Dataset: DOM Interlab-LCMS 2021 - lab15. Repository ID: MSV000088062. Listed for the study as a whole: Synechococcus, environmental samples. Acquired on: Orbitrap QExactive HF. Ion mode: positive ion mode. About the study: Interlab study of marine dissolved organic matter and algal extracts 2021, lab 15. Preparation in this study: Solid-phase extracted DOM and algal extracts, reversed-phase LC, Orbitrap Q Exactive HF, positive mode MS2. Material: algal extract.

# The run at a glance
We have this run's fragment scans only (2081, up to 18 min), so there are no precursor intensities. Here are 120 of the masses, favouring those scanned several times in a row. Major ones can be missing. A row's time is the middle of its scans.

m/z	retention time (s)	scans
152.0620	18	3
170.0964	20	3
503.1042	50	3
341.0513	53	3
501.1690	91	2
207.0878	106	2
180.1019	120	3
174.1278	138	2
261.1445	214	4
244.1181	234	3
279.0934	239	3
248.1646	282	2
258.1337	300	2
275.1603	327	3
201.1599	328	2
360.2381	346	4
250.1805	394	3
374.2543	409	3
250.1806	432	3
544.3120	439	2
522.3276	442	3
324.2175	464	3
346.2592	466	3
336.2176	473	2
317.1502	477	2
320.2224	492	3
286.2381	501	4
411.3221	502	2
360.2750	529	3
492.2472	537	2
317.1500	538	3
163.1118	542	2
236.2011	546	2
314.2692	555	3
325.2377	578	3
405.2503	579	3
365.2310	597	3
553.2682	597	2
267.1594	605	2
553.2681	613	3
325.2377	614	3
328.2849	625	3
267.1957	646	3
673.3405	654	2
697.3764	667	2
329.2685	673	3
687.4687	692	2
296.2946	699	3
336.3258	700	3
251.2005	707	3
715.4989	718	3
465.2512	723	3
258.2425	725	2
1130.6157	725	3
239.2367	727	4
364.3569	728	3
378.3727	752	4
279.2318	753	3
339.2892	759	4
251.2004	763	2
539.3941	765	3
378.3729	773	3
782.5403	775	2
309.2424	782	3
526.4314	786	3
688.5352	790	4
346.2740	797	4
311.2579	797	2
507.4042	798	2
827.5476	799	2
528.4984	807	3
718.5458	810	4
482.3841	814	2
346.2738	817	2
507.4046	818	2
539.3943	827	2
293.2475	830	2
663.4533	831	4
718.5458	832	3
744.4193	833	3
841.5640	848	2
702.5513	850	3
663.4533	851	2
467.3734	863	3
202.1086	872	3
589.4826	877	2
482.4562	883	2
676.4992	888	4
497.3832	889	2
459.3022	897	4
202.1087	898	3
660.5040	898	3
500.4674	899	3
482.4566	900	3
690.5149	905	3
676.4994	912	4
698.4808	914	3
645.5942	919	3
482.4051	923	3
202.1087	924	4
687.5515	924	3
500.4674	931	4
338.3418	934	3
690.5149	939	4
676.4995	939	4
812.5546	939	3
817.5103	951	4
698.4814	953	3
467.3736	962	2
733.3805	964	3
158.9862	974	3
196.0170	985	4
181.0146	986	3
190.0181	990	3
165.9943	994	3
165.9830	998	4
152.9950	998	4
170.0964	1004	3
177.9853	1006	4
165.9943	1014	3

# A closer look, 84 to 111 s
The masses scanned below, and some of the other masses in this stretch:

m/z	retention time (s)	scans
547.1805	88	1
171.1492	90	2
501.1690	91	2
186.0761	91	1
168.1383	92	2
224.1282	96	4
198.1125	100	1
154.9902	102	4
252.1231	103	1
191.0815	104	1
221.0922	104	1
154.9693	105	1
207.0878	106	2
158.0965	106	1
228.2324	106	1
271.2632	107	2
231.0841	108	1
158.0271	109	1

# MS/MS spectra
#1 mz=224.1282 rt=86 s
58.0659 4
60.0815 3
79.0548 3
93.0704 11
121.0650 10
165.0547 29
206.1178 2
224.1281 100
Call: Ion formula C12H18NO3+; adduct and structure open.
Annotated peaks:
  m/z 58.0659 C3H8N+
  m/z 60.0815 C3H10N+
  m/z 79.0548 C6H7+
  m/z 93.0704 C7H9+
  m/z 121.0650 C8H9O+
  m/z 165.0547 C9H9O3+
  m/z 206.1178 C12H16NO2+
  m/z 224.1281 C12H18NO3+ precursor

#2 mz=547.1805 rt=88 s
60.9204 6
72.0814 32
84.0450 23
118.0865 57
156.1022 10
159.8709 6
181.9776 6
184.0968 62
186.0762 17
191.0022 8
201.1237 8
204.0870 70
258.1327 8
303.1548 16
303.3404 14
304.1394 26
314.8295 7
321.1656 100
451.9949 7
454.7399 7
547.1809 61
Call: Fragments with one fitting formula: 156.1022 C8H14NO2+, 118.0865 C5H12NO2+, 84.0450 C4H6NO+, 72.0814 C4H10N+. Formula: undetermined. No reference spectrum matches.

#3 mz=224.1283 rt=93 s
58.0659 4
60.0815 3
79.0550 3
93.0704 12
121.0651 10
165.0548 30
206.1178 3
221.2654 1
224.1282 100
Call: Ion formula C12H18NO3+; adduct and structure open.
Annotated peaks:
  m/z 58.0659 C3H8N+
  m/z 60.0815 C3H10N+
  m/z 79.0550 C6H7+
  m/z 93.0704 C7H9+
  m/z 121.0651 C8H9O+
  m/z 165.0548 C9H9O3+
  m/z 206.1178 C12H16NO2+
  m/z 224.1282 C12H18NO3+ precursor

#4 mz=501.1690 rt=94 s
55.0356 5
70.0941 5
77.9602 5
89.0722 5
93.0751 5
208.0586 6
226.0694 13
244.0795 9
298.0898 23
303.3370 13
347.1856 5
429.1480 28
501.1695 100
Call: Likely (NAG)(anNAM)-None, CC(=O)NC1C(OC2C3COC(O3)C(NC(C)=O)C2OC(C)C(=O)O)OC(CO)C(O)C1O (C19H30N2O12, [M+Na]+).
Structure candidates for C19H30N2O12 [M+Na]+, most likely first:
  0.73 (NAG)(anNAM)-None, CC(=O)NC1C(OC2C3COC(O3)C(NC(C)=O)C2OC(C)C(=O)O)OC(CO)C(O)C1O
  0.27 not listed
Annotated peaks:
  m/z 208.0586 C8H11NNaO4+
  m/z 226.0694 C8H13NNaO5+
  m/z 244.0795 C8H15NNaO6+
  m/z 298.0898 C11H17NNaO7+
  m/z 429.1480 C16H26N2NaO10+
  m/z 501.1695 C19H30N2NaO12+ precursor

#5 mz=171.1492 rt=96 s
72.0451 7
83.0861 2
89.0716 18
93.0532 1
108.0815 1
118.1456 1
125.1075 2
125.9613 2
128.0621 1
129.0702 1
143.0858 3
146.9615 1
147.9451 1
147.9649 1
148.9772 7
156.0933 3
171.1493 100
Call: Tentatively 3-Cyclohexyl-1,1-dimethylurea, CN(C)C(=O)NC1CCCCC1 (C9H18N2O, [M+H]+).
Structure candidates for C9H18N2O [M+H]+, most likely first:
  0.56 3-Cyclohexyl-1,1-dimethylurea, CN(C)C(=O)NC1CCCCC1
  0.44 not listed
Annotated peaks:
  m/z 72.0451 C3H6NO+
  m/z 83.0861 C6H11+
  m/z 89.0716 C3H9N2O+
  m/z 108.0815 C7H10N+
  m/z 125.1075 C7H13N2+
  m/z 171.1493 C9H19N2O+ precursor

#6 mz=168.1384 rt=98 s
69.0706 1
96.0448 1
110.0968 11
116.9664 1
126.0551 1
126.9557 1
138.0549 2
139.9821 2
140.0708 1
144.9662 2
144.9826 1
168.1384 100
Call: Ion formula C10H18NO+; adduct and structure open.
Annotated peaks:
  m/z 69.0706 C5H9+
  m/z 96.0448 C5H6NO+
  m/z 110.0968 C7H12N+
  m/z 168.1384 C10H18NO+ precursor

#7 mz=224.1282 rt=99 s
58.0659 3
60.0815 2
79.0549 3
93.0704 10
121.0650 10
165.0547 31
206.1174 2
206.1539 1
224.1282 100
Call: Ion formula C12H18NO3+; adduct and structure open.
Annotated peaks:
  m/z 58.0659 C3H8N+
  m/z 60.0815 C3H10N+
  m/z 79.0549 C6H7+
  m/z 93.0704 C7H9+
  m/z 121.0650 C8H9O+
  m/z 165.0547 C9H9O3+
  m/z 206.1174 C12H16NO2+
  m/z 224.1282 C12H18NO3+ precursor

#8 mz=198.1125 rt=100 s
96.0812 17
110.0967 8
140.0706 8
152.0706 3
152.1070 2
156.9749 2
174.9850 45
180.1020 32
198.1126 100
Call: C10H16NO3+; most likely C10H15NO3 as [M+H]+. No structure assigned.
Annotated peaks:
  m/z 96.0812 C6H10N+
  m/z 110.0967 C7H12N+
  m/z 140.0706 C7H10NO2+
  m/z 152.0706 C8H10NO2+
  m/z 152.1070 C9H14NO+
  m/z 180.1020 C10H14NO2+
  m/z 198.1126 C10H16NO3+ precursor

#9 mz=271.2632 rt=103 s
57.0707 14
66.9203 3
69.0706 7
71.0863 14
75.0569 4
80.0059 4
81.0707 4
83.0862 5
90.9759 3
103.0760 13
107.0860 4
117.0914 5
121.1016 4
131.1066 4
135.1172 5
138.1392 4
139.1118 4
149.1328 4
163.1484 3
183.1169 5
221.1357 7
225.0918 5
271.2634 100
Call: C17H35O2+; most likely C17H34O2 as [M+H]+. No structure assigned.
Annotated peaks:
  m/z 57.0707 C4H9+
  m/z 69.0706 C5H9+
  m/z 71.0863 C5H11+
  m/z 81.0707 C6H9+
  m/z 83.0862 C6H11+
  m/z 103.0760 C5H11O2+
  m/z 107.0860 C8H11+
  m/z 117.0914 C6H13O2+
  m/z 121.1016 C9H13+
  m/z 131.1066 C7H15O2+
  m/z 135.1172 C10H15+
  m/z 139.1118 C9H15O+
  m/z 149.1328 C11H17+
  m/z 271.2634 C17H35O2+ precursor

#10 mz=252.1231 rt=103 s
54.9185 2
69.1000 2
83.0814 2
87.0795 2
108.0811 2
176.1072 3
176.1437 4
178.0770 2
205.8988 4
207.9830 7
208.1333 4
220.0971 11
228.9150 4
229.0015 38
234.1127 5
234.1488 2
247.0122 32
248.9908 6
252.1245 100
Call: Ion formula C13H18NO4+; adduct and structure open. This scan alone may not settle the call.

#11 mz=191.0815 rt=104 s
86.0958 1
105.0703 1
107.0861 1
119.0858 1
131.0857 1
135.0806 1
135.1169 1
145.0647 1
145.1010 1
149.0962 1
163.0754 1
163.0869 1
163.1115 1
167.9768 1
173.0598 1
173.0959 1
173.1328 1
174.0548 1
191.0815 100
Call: Ion formula probably C10H11N2O2+.

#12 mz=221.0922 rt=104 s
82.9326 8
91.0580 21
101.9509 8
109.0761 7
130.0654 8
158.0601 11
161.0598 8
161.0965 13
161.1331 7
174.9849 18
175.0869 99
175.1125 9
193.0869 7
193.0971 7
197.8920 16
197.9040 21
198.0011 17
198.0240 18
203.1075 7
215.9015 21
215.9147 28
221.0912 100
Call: C11H13N2O3+; most likely C11H12N2O3 as [M+H]+. No structure assigned.

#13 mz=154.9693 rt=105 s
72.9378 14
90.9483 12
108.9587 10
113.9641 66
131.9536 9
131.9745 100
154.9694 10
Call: Likely inorganic or metal-containing ion.

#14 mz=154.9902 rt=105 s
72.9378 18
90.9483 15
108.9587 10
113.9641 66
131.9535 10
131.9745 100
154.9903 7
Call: Likely inorganic or metal-containing ion.

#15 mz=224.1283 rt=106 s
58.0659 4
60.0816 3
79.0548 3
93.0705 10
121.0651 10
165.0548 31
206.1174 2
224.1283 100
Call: Ion formula C12H18NO3+; adduct and structure open.
Annotated peaks:
  m/z 58.0659 C3H8N+
  m/z 60.0816 C3H10N+
  m/z 79.0548 C6H7+
  m/z 93.0705 C7H9+
  m/z 121.0651 C8H9O+
  m/z 165.0548 C9H9O3+
  m/z 206.1174 C12H16NO2+
  m/z 224.1283 C12H18NO3+ precursor

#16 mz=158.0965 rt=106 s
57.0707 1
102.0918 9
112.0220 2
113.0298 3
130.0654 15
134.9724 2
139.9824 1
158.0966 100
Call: Ion formula probably C11H12N+.

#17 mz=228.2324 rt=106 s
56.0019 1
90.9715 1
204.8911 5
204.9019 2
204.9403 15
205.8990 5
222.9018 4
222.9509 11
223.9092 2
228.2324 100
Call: Likely inorganic or metal-containing ion.

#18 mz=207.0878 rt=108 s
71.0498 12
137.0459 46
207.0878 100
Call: C9H11N4O2+; most likely C9H10N4O2 as [M+H]+. No structure assigned. Class: Imidazopyrimidines.
Structure candidates for C9H10N4O2 [M+H]+, most likely first:
  0.13 CC(=O)CCn1cnc2c(=O)[nH]cnc21 (in silico)
  0.07 CC(=O)CCn1cnc2nc[nH]c(=O)c21 (in silico)
  0.04 9-(oxolan-2-yl)-1H-purin-6-one, O=c1[nH]cnc2c1ncn2C1CCCO1
  0.76 not listed
Annotated peaks:
  m/z 71.0498 C4H7O+
  m/z 137.0459 C5H5N4O+
  m/z 207.0878 C9H11N4O2+ precursor

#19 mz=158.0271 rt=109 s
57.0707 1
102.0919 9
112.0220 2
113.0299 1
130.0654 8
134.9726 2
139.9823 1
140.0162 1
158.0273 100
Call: Ion formula probably C6H8NO2S+. This spectrum alone may not be enough to confirm it.

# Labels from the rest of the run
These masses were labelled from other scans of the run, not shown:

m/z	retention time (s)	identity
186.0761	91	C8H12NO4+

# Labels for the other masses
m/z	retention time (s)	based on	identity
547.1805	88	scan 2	no label
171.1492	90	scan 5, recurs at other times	tentatively 3-Cyclohexyl-1,1-dimethylurea, C9H18N2O [M+H]+ (perhaps background, or a peak's tail)
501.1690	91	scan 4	likely (NAG)(anNAM)-None, C19H30N2O12 [M+Na]+
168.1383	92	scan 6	C10H18NO+
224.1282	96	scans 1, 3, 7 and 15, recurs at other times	C12H18NO3+ (perhaps background, or a peak's tail)
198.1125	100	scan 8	probably C10H15NO3 [M+H]+
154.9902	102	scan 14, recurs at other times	probably an inorganic or metal-containing ion (perhaps background, or a peak's tail)
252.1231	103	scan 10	probably C13H18NO4+
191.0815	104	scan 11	tentatively C10H11N2O2+
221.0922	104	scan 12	probably C11H12N2O3 [M+H]+
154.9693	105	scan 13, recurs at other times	probably an inorganic or metal-containing ion (perhaps background, or a peak's tail)
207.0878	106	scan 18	probably C9H10N4O2 [M+H]+
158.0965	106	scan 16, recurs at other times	tentatively C11H12N+ (perhaps background, or a peak's tail)
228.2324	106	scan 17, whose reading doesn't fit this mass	no label
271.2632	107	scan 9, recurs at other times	probably C17H34O2 [M+H]+ (perhaps background, or a peak's tail)
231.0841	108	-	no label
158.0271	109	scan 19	tentatively C6H8NO2S+